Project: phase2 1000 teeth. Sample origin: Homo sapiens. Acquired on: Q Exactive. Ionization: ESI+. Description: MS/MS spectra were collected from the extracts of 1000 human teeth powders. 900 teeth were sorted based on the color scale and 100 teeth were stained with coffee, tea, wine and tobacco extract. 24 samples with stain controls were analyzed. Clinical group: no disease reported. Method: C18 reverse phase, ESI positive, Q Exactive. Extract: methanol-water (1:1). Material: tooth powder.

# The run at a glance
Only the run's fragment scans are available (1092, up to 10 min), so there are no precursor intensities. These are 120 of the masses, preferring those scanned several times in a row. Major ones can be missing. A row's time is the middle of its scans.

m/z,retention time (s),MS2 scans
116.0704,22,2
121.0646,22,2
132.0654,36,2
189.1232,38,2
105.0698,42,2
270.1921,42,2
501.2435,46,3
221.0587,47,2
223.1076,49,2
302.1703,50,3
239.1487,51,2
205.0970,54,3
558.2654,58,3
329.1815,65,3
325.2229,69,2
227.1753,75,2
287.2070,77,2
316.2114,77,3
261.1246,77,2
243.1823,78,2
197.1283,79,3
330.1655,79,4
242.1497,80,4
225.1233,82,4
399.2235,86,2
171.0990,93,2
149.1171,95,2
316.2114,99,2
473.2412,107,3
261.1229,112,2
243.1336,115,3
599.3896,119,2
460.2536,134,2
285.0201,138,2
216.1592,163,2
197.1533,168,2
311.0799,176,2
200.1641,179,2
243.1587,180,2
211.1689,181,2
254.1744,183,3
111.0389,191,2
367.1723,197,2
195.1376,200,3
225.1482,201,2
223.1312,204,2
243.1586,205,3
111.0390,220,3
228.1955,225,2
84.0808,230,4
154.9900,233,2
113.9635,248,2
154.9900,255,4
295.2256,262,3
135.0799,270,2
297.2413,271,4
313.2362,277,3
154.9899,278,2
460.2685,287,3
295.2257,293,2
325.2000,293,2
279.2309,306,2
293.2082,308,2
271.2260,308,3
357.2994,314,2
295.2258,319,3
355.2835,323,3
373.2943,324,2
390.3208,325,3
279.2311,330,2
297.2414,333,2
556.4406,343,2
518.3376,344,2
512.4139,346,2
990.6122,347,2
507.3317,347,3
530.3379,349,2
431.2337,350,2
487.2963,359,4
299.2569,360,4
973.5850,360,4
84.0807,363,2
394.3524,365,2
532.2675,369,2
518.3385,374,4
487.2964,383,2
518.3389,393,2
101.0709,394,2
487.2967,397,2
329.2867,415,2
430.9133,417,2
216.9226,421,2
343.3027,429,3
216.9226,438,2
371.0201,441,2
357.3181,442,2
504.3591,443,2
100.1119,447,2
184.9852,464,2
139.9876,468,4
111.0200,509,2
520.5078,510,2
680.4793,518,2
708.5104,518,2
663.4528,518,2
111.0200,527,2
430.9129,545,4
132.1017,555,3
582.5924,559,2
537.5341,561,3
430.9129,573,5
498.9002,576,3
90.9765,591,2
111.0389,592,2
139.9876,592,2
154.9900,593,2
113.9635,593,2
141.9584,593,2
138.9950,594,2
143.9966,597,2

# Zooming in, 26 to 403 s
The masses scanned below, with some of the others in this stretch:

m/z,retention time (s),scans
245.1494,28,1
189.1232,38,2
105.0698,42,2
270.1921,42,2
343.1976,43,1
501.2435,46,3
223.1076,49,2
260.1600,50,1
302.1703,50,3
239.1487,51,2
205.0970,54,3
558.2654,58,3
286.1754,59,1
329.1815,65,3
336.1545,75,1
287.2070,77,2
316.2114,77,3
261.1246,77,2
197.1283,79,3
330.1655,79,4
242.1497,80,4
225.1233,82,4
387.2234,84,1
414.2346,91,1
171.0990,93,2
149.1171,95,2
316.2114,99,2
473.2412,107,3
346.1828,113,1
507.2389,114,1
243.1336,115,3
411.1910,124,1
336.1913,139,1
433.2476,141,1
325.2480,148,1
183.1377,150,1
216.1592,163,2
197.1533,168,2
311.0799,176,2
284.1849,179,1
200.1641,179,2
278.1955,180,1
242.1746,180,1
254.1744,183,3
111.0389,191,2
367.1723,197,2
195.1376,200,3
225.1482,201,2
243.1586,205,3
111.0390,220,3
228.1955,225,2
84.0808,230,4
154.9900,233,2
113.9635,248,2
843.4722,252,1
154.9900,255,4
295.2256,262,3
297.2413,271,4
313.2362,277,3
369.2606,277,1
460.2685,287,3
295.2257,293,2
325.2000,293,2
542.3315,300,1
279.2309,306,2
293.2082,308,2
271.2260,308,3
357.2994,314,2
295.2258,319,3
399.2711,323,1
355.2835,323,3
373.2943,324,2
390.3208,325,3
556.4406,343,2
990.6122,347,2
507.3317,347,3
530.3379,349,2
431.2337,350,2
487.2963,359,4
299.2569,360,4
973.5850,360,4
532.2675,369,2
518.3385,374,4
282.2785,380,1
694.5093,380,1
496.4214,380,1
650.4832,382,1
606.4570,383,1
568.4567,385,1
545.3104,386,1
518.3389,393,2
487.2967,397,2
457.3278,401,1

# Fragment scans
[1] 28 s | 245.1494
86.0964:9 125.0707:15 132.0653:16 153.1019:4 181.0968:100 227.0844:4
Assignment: C11H21N2O4+; most likely C11H20N2O4 as [M+H]+. No structure assigned. Class: Carboxylic acids and derivatives.
Ranked candidates for C11H20N2O4 [M+H]+: CC(C)CC(N)C(=O)N1CC(O)CC1C(=O)O, p=0.10; isoleucyl-hydroxyproline, CCC(C)C(N)C(=O)N1CC(O)CC1C(=O)O, p=0.07; something else, p=0.83
Peaks: 86.0964 = C5H12N+; 125.0707 = C6H9N2O+; 132.0653 = C5H10NO3+; 181.0968 = C9H13N2O2+

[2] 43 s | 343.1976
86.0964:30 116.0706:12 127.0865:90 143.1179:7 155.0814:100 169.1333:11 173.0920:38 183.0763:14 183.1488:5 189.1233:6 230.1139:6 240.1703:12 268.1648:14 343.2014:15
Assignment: C15H27N4O5+; most likely C15H26N4O5 as [M+H]+. No structure assigned. Class: Polypeptides.
Ranked candidates for C15H26N4O5 [M+H]+: CC(C)CC(NC(=O)C1CCCN1C(=O)CN)C(=O)NCC(=O)O (in silico), p=0.11; something else, p=0.89
Peaks: 86.0964 = C5H12N+; 116.0706 = C5H10NO2+; 127.0865 = C6H11N2O+; 143.1179 = C7H15N2O+; 155.0814 = C7H11N2O2+; 169.1333 = C9H17N2O+; 173.0920 = C7H13N2O3+; 183.0763 = C8H11N2O3+; 183.1488 = C10H19N2O+; 189.1233 = C8H17N2O3+; 230.1139 = C9H16N3O4+; 240.1703 = C12H22N3O2+; 268.1648 = C13H22N3O3+; 343.2014 = precursor

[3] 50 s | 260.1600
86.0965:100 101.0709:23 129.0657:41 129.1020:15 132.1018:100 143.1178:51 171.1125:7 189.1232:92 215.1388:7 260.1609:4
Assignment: C11H22N3O4+; most likely C11H21N3O4 as [M+H]+. No structure assigned. Class: Polypeptides.
Ranked candidates for C11H21N3O4 [M+H]+: Ala-Gly-Leu, CC(C)CC(NC(=O)CNC(=O)C(C)N)C(=O)O, p=0.45; Ala-Gly-Ile, CCC(C)C(NC(=O)CNC(=O)C(C)N)C(=O)O, p=0.07; something else, p=0.48
Peaks: 86.0965 = C5H12N+; 101.0709 = C4H9N2O+; 129.0657 = C5H9N2O2+; 129.1020 = C6H13N2O+; 132.1018 = C6H14NO2+; 143.1178 = C7H15N2O+; 171.1125 = C8H15N2O2+; 189.1232 = C8H17N2O3+; 215.1388 = C10H19N2O3+; 260.1609 = precursor

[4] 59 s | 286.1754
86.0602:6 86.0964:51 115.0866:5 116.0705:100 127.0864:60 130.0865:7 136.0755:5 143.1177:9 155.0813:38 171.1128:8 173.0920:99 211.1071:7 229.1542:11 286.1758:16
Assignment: C13H24N3O4+; most likely C13H23N3O4 as [M+H]+. No structure assigned.
Ranked candidates for C13H23N3O4 [M+H]+: CC(C)CC(N)C(=O)NCC(=O)N1CCCC1C(=O)O, p=0.21; Gly-Leu-Pro, CC(C)CC(NC(=O)CN)C(=O)N1CCCC1C(=O)O, p=0.12; Ile-Gly-Pro, CCC(C)C(N)C(=O)NCC(=O)N1CCCC1C(=O)O, p=0.05; something else, p=0.62
Peaks: 86.0602 = C4H8NO+; 86.0964 = C5H12N+; 115.0866 = C5H11N2O+; 116.0705 = C5H10NO2+; 127.0864 = C6H11N2O+; 130.0865 = C6H12NO2+; 136.0755 = C8H10NO+; 143.1177 = C7H15N2O+; 155.0813 = C7H11N2O2+; 171.1128 = C8H15N2O2+; 173.0920 = C7H13N2O3+; 211.1071 = C10H15N2O3+; 229.1542 = C11H21N2O3+; 286.1758 = precursor

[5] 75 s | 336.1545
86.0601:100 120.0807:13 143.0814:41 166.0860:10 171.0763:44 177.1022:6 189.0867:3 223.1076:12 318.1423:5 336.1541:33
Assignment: C16H22N3O5+; most likely C16H21N3O5 as [M+H]+. No structure assigned. Class: Carboxylic acids and derivatives.
Ranked candidates for C16H21N3O5 [M+H]+: O=C(CNC(=O)C1CC(O)CN1)NC(Cc1ccccc1)C(=O)O (in silico), p=0.22; something else, p=0.78
Peaks: 86.0601 = C4H8NO+; 120.0807 = C8H10N+; 143.0814 = C6H11N2O2+; 166.0860 = C9H12NO2+; 171.0763 = C7H11N2O3+; 177.1022 = C10H13N2O+; 223.1076 = C11H15N2O3+; 336.1541 = precursor

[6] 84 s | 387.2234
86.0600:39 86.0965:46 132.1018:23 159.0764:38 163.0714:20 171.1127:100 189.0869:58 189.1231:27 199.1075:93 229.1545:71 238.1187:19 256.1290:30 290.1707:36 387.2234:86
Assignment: C17H31N4O6+; most likely C17H30N4O6 as [M+H]+. No structure assigned.
Peaks: 86.0600 = C4H8NO+; 86.0965 = C5H12N+; 132.1018 = C6H14NO2+; 159.0764 = C6H11N2O3+; 163.0714 = C5H11N2O4+; 171.1127 = C8H15N2O2+; 189.0869 = C7H13N2O4+; 189.1231 = C8H17N2O3+; 199.1075 = C9H15N2O3+; 229.1545 = C11H21N2O3+; 238.1187 = C11H16N3O3+; 256.1290 = C11H18N3O4+; 290.1707 = C12H24N3O5+; 387.2234 = precursor

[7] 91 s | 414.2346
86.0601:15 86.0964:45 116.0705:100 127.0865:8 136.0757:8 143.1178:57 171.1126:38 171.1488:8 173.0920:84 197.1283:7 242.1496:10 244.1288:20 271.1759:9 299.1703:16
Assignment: C18H32N5O6+; most likely C18H31N5O6 as [M+H]+. No structure assigned. Class: Polypeptides.
Ranked candidates for C18H31N5O6 [M+H]+: CC(C)CC(N)C(=O)NCC(=O)NC(C)C(=O)NCC(=O)N1CCCC1C(=O)O (in silico), p=0.12; CC(C)CC(NC(=O)CN)C(=O)NC(C)C(=O)NCC(=O)N1CCCC1C(=O)O (in silico), p=0.03; something else, p=0.85
Peaks: 86.0601 = C4H8NO+; 86.0964 = C5H12N+; 116.0705 = C5H10NO2+; 127.0865 = C6H11N2O+; 136.0757 = C8H10NO+; 143.1178 = C7H15N2O+; 171.1126 = C8H15N2O2+; 171.1488 = C9H19N2O+; 173.0920 = C7H13N2O3+; 197.1283 = C10H17N2O2+; 242.1496 = C11H20N3O3+; 244.1288 = C10H18N3O4+; 271.1759 = C12H23N4O3+; 299.1703 = C13H23N4O4+

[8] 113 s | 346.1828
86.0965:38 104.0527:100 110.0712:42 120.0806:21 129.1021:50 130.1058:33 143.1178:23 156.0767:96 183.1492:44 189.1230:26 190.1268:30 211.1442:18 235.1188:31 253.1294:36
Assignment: By mass alone: 143.1178 C7H15N2O+, 120.0806 C8H10N+, 110.0712 C5H8N3+, 86.0965 C5H12N+. Commonly read as 120.0806 (phenylalanine immonium), 110.0712 (histidine immonium), 86.0965 (leucine or isoleucine immonium), though other structures fit. No formula scored well. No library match.

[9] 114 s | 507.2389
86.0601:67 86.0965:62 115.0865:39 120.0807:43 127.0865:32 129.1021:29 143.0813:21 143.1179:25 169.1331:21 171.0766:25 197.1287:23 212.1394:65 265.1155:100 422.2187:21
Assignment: Best ion formula, uncertain: C22H36N4NaO8+. Another ion of the same compound would help confirm this.
Peaks: 86.0601 = C4H8NO+; 86.0965 = C5H12N+; 115.0865 = C5H11N2O+; 120.0807 = C8H10N+; 127.0865 = C6H11N2O+; 129.1021 = C6H13N2O+; 143.0813 = C6H11N2O2+; 143.1179 = C7H15N2O+; 169.1331 = C9H17N2O+; 171.0766 = C7H11N2O3+; 197.1287 = C10H17N2O2+; 212.1394 = C10H18N3O2+; 265.1155 = C11H18N2NaO4+

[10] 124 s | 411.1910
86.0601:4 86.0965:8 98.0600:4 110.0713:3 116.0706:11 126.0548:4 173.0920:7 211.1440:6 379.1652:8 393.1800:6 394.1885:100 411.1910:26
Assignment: C23H27N2O5+; most likely C23H26N2O5 as [M+H]+. No structure assigned.
Ranked candidates for C23H26N2O5 [M+H]+: Brucine N-oxide, COc1cc2c(cc1OC)C13CC[N+]4([O-])CC5=CCOC6CC(=O)N2C1C6C5CC34, p=0.28; isobrucine N-oxide, COc1cc2c(cc1OC)C13CC[N+]4([O-])CC(=CCO)C(CC14)C1=CCC(=O)N2C13, p=0.10; COc1cc2c(cc1OC)[N+]1([O-])C(=O)CC3OCC=C4CN5CCC26C5CC4C3C61, p=0.04; something else, p=0.58
Peaks: 86.0965 = C5H12N+; 98.0600 = C5H8NO+; 116.0706 = C5H10NO2+; 126.0548 = C6H8NO2+; 173.0920 = C7H13N2O3+; 211.1440 = C11H19N2O2+; 379.1652 = C22H23N2O4+; 393.1800 = C23H25N2O4+; 394.1885 = C23H26N2O4+•; 411.1910 = precursor

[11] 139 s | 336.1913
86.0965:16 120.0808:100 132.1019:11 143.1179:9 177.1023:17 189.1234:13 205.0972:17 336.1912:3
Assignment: C17H26N3O4+; most likely C17H25N3O4 as [M+H]+. No structure assigned.
Ranked candidates for C17H25N3O4 [M+H]+: Gly-Phe-Leu, CC(C)CC(NC(=O)C(Cc1ccccc1)NC(=O)CN)C(=O)O, p=0.20; Gly-Phe-Ile, CCC(C)C(NC(=O)C(Cc1ccccc1)NC(=O)CN)C(=O)O, p=0.06; Phe-Gly-Leu, CC(C)CC(NC(=O)CNC(=O)C(N)Cc1ccccc1)C(=O)O, p=0.03; something else, p=0.71
Peaks: 86.0965 = C5H12N+; 120.0808 = C8H10N+; 132.1019 = C6H14NO2+; 143.1179 = C7H15N2O+; 177.1023 = C10H13N2O+; 189.1234 = C8H17N2O3+; 205.0972 = C11H13N2O2+; 336.1912 = precursor

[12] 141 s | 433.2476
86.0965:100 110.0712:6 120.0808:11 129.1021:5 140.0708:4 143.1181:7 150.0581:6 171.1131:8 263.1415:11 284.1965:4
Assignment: C19H37N4O5S+; most likely C19H36N4O5S as [M+H]+. No structure assigned. Class: Polypeptides.
Peaks: 86.0965 = C5H12N+; 110.0712 = C5H8N3+; 120.0808 = C8H10N+; 129.1021 = C6H13N2O+; 140.0708 = C7H10NO2+; 143.1181 = C7H15N2O+; 150.0581 = C5H12NO2S+; 171.1131 = C8H15N2O2+; 263.1415 = C11H23N2O3S+; 284.1965 = C14H26N3O3+

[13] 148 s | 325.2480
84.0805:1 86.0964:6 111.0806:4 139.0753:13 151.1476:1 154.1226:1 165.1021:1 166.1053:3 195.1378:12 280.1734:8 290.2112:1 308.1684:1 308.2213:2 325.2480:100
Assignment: Composition C18H33N2O3+; not identified further.
Peaks: 84.0805 = C5H10N+; 86.0964 = C5H12N+; 111.0806 = C7H11O+; 139.0753 = C8H11O2+; 151.1476 = C11H19+; 154.1226 = C9H16NO+; 165.1021 = C9H13N2O+; 195.1378 = C12H19O2+; 290.2112 = C18H28NO2+; 308.2213 = C18H30NO3+; 325.2480 = precursor

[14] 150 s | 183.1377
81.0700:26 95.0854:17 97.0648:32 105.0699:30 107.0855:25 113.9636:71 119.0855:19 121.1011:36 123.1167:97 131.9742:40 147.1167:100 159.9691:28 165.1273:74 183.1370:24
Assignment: Composition C11H19O2+; not identified further.
Peaks: 81.0700 = C6H9+; 95.0854 = C7H11+; 97.0648 = C6H9O+; 105.0699 = C8H9+; 107.0855 = C8H11+; 119.0855 = C9H11+; 121.1011 = C9H13+; 123.1167 = C9H15+; 147.1167 = C11H15+; 165.1273 = C11H17O+; 183.1370 = precursor

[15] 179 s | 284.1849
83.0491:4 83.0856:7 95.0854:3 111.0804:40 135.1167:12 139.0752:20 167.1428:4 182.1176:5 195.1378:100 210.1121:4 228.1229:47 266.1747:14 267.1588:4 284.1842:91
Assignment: Composition C15H26NO4+; not identified further.
Peaks: 83.0856 = C6H11+; 111.0804 = C7H11O+; 135.1167 = C10H15+; 139.0752 = C8H11O2+; 167.1428 = C11H19O+; 182.1176 = C10H16NO2+; 195.1378 = C12H19O2+; 210.1121 = C11H16NO3+; 228.1229 = C11H18NO4+; 266.1747 = C15H24NO3+; 267.1588 = C15H23O4+; 284.1842 = precursor

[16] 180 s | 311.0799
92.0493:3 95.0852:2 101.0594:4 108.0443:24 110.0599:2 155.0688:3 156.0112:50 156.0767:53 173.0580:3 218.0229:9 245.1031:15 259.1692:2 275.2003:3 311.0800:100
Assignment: Level 2: Sulfadimethoxine | C12H14N4O4S | [M+H]+ | COc1cc(NS(=O)(=O)c2ccc(N)cc2)nc(OC)n1.
Peaks: 92.0493 = C6H6N+ from *c1ccc(N)cc1; 108.0443 = C6H6NO+; 110.0599 = C6H8NO+; 156.0112 = C6H6NO2S+ from *S(=O)(=O)c1ccc(N)cc1; 156.0767 = C6H10N3O2+ from *Nc1cc(OC)nc(OC)n1; 218.0229 = C6H8N3O4S+ from *S(=O)(=O)Nc1cc(OC)nc(OC)n1; 245.1031 = C12H13N4O2+; 311.0800 = precursor

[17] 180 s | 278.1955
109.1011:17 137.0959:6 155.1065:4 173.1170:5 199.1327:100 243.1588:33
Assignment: Composition C13H28NO5+; not identified further. Class: Fatty Acyls.
Peaks: 109.1011 = C8H13+; 137.0959 = C9H13O+; 173.1170 = C9H17O3+; 199.1327 = C11H19O3+; 243.1588 = C13H23O4+

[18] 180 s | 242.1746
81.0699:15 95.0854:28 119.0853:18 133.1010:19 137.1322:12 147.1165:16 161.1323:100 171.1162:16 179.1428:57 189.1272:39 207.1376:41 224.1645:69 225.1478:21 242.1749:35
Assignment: Composition C13H24NO3+; not identified further.
Peaks: 81.0699 = C6H9+; 95.0854 = C7H11+; 119.0853 = C9H11+; 133.1010 = C10H13+; 137.1322 = C10H17+; 147.1165 = C11H15+; 161.1323 = C12H17+; 171.1162 = C13H15+; 179.1428 = C12H19O+; 189.1272 = C13H17O+; 207.1376 = C13H19O2+; 224.1645 = C13H22NO2+; 225.1478 = C13H21O3+; 242.1749 = precursor

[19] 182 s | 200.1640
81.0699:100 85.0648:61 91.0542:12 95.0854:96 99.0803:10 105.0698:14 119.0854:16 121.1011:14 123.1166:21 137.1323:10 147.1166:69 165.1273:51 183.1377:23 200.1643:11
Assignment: Composition C11H22NO2+; not identified further.
Peaks: 81.0699 = C6H9+; 85.0648 = C5H9O+; 91.0542 = C7H7+; 95.0854 = C7H11+; 99.0803 = C6H11O+; 105.0698 = C8H9+; 119.0854 = C9H11+; 121.1011 = C9H13+; 123.1166 = C9H15+; 137.1323 = C10H17+; 147.1166 = C11H15+; 165.1273 = C11H17O+; 183.1377 = C11H19O2+; 200.1643 = precursor

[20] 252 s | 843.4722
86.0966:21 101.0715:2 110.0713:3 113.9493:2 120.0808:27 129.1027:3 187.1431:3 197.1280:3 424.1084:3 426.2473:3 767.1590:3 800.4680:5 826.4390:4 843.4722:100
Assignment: Precursor loses HNCO to 800.4680. By mass alone: 129.1027 C6H13N2O+, 120.0808 C8H10N+, 101.0715 C4H9N2O+, 86.0966 C5H12N+. Commonly read as 120.0808 (phenylalanine immonium), 86.0966 (leucine or isoleucine immonium), though other structures fit. No formula scored well. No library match.

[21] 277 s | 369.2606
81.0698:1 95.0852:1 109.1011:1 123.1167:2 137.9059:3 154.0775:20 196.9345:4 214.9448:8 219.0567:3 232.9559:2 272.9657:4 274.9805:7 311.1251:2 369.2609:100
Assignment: By mass alone: 123.1167 C9H15+, 109.1011 C8H13+, 95.0852 C7H11+, 81.0698 C6H9+. No formula scored well. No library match.

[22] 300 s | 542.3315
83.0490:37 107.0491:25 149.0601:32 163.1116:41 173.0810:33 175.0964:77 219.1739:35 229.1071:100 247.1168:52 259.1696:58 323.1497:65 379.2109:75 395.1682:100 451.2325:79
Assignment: By mass alone: 107.0491 C7H7O+, 83.0490 C5H7O+. No formula scored well. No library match.

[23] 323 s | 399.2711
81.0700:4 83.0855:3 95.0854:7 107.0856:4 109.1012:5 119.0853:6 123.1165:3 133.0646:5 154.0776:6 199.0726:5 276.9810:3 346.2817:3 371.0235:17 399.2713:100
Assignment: By mass alone: 123.1165 C9H15+, 119.0853 C9H11+, 109.1012 C8H13+, 107.0856 C8H11+, 95.0854 C7H11+, 83.0855 C6H11+, 81.0700 C6H9+. No formula scored well. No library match.

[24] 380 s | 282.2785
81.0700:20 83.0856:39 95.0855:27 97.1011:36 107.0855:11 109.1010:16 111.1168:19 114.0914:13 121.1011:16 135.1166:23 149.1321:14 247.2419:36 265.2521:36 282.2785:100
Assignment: FA 18:1 amide, C18H35NO, [M+H]+ (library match).
Peaks: 81.0700 = C6H9+; 83.0856 = C6H11+; 95.0855 = C7H11+; 97.1011 = C7H13+; 107.0855 = C8H11+; 109.1010 = C8H13+; 111.1168 = C8H15+; 114.0914 = C6H12NO+; 121.1011 = C9H13+; 135.1166 = C10H15+; 149.1321 = C11H17+; 247.2419 = C18H31+; 265.2521 = C18H33O+; 282.2785 = precursor

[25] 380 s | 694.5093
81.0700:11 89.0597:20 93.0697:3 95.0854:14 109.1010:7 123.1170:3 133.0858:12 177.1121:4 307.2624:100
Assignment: C36H72NO11+; most likely C36H68O11 as [M+NH4]+. No structure assigned. Class: Fatty Acyls.
Ranked candidates for C36H68O11 [M+NH4]+: CCCCCC=CCC=CCCCCCCCC(=O)OCCOCCOCCOCCOCCOCCOCCOCCOCCO (in silico), p=0.22; something else, p=0.78
Peaks: 81.0700 = C6H9+; 89.0597 = C4H9O2+; 95.0854 = C7H11+; 109.1010 = C8H13+; 133.0858 = C6H13O3+; 307.2624 = C20H35O2+

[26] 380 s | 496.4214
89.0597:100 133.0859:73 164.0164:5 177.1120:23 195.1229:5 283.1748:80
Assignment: C26H58NO7+; most likely C26H54O7 as [M+NH4]+. No structure assigned. Class: Organooxygen compounds.
Peaks: 195.1229 = C8H19O5+; 283.1748 = C12H27O7+

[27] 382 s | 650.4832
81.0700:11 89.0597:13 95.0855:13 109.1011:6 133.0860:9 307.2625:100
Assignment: C34H68NO10+; most likely C34H64O10 as [M+NH4]+. No structure assigned.
Ranked candidates for C34H64O10 [M+NH4]+: CCCCCC=CCC=CCCCCCCCC(=O)OCCOCCOCCOCCOCCOCCOCCOCCO (in silico), p=0.19; something else, p=0.81
Peaks: 81.0700 = C6H9+; 95.0855 = C7H11+; 109.1011 = C8H13+; 307.2625 = C20H35O2+

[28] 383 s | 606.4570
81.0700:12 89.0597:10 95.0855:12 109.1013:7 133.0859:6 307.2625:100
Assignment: C32H64NO9+; most likely C32H60O9 as [M+NH4]+. No structure assigned.
Ranked candidates for C32H60O9 [M+NH4]+: CCCCCC=CCC=CCCCCCCCC(=O)OCCOCCOCCOCCOCCOCCOCCO (in silico), p=0.18; something else, p=0.82
Peaks: 81.0700 = C6H9+; 95.0855 = C7H11+; 109.1013 = C8H13+; 307.2625 = C20H35O2+

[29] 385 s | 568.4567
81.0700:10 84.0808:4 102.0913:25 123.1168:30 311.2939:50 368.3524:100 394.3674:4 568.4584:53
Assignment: Composition C33H62NO6+; not identified further. Class: Fatty Acyls.
Peaks: 81.0700 = C6H9+; 84.0808 = C5H10N+; 102.0913 = C5H12NO+; 123.1168 = C9H15+; 311.2939 = C20H39O2+; 368.3524 = C23H46NO2+; 568.4584 = precursor

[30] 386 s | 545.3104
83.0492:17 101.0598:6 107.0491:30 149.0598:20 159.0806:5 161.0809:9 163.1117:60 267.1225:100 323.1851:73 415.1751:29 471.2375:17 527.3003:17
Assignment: Composition C31H45O8+; not identified further. Class: Benzene and substituted derivatives.
Peaks: 83.0492 = C5H7O+; 101.0598 = C5H9O2+; 107.0491 = C7H7O+; 149.0598 = C9H9O2+; 159.0806 = C11H11O+; 161.0809 = C7H13O4+; 163.1117 = C11H15O+; 267.1225 = C14H19O5+; 323.1851 = C18H27O5+; 415.1751 = C23H27O7+; 471.2375 = C27H35O7+; 527.3003 = C31H43O7+

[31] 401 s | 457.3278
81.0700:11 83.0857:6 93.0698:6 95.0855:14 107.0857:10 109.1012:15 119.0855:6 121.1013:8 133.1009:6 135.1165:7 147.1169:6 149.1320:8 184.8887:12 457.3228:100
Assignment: By mass alone: 149.1320 C11H17+, 147.1169 C11H15+, 135.1165 C10H15+, 133.1009 C10H13+, 121.1013 C9H13+, 119.0855 C9H11+, 109.1012 C8H13+, 107.0857 C8H11+, 95.0855 C7H11+, 93.0698 C7H9+, 83.0857 C6H11+, 81.0700 C6H9+. No formula scored well. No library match.

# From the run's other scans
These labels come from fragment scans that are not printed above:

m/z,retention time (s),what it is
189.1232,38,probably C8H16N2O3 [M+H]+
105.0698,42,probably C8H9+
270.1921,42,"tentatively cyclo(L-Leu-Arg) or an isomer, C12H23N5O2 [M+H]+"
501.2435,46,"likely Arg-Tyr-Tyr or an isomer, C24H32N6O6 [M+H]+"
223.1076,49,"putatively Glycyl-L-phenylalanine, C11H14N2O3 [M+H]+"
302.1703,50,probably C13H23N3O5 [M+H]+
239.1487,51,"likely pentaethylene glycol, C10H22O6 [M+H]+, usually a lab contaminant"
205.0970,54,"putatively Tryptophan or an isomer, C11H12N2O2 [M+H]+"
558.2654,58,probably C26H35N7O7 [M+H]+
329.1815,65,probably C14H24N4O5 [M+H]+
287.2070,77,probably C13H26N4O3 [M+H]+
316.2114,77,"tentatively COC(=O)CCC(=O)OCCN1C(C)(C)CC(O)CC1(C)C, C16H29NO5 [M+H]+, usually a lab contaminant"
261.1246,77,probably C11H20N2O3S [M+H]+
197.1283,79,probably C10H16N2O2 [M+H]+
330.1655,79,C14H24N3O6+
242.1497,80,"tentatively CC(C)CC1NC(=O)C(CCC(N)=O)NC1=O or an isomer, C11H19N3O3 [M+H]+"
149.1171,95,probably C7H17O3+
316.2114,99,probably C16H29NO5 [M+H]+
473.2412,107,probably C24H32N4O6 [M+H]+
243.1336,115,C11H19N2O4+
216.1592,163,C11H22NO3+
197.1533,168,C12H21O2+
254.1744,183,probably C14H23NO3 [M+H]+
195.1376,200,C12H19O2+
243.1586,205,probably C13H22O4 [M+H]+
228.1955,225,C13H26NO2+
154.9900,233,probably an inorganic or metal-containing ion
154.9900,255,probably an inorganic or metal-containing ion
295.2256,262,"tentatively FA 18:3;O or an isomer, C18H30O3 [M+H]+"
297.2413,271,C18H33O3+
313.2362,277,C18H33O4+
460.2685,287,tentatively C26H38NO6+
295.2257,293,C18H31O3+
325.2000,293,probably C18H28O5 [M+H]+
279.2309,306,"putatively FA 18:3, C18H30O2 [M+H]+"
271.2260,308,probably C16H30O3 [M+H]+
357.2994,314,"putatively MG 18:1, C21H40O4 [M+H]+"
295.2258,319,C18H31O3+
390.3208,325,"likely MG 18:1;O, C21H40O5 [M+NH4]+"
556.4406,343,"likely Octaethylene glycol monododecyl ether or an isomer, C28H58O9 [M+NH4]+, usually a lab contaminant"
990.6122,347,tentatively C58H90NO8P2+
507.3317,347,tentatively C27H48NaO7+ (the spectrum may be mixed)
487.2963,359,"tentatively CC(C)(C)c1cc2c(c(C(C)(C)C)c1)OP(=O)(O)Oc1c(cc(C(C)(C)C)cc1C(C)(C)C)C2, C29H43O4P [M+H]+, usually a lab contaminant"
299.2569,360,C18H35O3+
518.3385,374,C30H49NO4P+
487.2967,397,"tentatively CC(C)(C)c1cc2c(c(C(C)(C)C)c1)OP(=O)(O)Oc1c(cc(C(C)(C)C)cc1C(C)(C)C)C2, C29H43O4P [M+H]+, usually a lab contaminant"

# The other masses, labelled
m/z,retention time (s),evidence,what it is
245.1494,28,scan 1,probably C11H20N2O4 [M+H]+
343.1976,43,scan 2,probably C15H26N4O5 [M+H]+
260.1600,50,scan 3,probably C11H21N3O4 [M+H]+
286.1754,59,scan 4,probably C13H23N3O4 [M+H]+
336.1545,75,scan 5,probably C16H21N3O5 [M+H]+
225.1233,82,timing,probably [M+H-NH3]+ of the molecule that gives 242.1497 (tentatively CC(C)CC1NC(=O)C(CCC(N)=O)NC1=O or an isomer)
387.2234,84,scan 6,probably C17H30N4O6 [M+H]+
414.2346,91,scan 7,probably C18H31N5O6 [M+H]+
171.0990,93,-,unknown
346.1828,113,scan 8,unknown
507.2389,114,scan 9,tentatively C22H36N4NaO8+
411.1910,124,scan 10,probably C23H26N2O5 [M+H]+
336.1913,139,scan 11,probably C17H25N3O4 [M+H]+
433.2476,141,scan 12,probably C19H36N4O5S [M+H]+
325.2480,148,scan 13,C18H33N2O3+
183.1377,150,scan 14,C11H19O2+
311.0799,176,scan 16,"putatively Sulfadimethoxine, C12H14N4O4S [M+H]+, often an added standard"
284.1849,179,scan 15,C15H26NO4+
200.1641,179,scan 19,C11H22NO2+
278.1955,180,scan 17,C13H28NO5+
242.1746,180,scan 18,C13H24NO3+
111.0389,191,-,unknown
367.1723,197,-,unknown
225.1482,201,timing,probably [M+H-H2O]+ of the molecule that gives 243.1586 (C13H22O4)
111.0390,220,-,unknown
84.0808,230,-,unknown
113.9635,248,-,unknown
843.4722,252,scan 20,unknown
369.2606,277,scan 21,unknown
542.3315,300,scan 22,unknown
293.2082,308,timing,probably [M+Na]+ of the molecule that gives 271.2260 (C16H30O3)
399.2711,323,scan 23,unknown
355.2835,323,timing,probably [M+H-H2O]+ of the molecule that gives 390.3208 (likely MG 18:1;O)
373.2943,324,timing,probably [M+H]+ of the molecule that gives 390.3208 (likely MG 18:1;O)
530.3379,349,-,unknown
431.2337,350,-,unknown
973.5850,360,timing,"probably [2M+H]+ of the molecule that gives 487.2963 (C29H43O4P), usually a lab contaminant"
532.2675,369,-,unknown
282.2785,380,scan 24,"putatively FA 18:1 amide, C18H35NO [M+H]+, usually a lab contaminant"
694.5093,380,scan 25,probably C36H68O11 [M+NH4]+
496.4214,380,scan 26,probably C26H54O7 [M+NH4]+
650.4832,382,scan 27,probably C34H64O10 [M+NH4]+
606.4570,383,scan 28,probably C32H60O9 [M+NH4]+
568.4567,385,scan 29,C33H62NO6+
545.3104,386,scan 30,C31H45O8+
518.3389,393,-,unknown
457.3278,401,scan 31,unknown

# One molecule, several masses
- At 80 s, 2 masses probably come from one molecule, tentatively CC(C)CC1NC(=O)C(CCC(N)=O)NC1=O or an isomer (C11H19N3O3): 242.1497 [M+H]+ and 225.1233 [M+H-NH3]+.
- At 205 s, 2 masses probably come from one molecule, C13H22O4: 243.1586 [M+H]+ and 225.1482 [M+H-H2O]+.
- At 308 s, 2 masses probably come from one molecule, C16H30O3: 271.2260 [M+H]+ and 293.2082 [M+Na]+.
- At 325 s, 3 masses probably come from one molecule, likely MG 18:1;O (C21H40O5): 390.3208 [M+NH4]+, 373.2943 [M+H]+ and 355.2835 [M+H-H2O]+.
- At 359 s, 2 masses probably come from one molecule, tentatively CC(C)(C)c1cc2c(c(C(C)(C)C)c1)OP(=O)(O)Oc1c(cc(C(C)(C)C)cc1C(C)(C)C)C2 (C29H43O4P), usually a lab contaminant: 487.2963 [M+H]+ and 973.5850 [2M+H]+.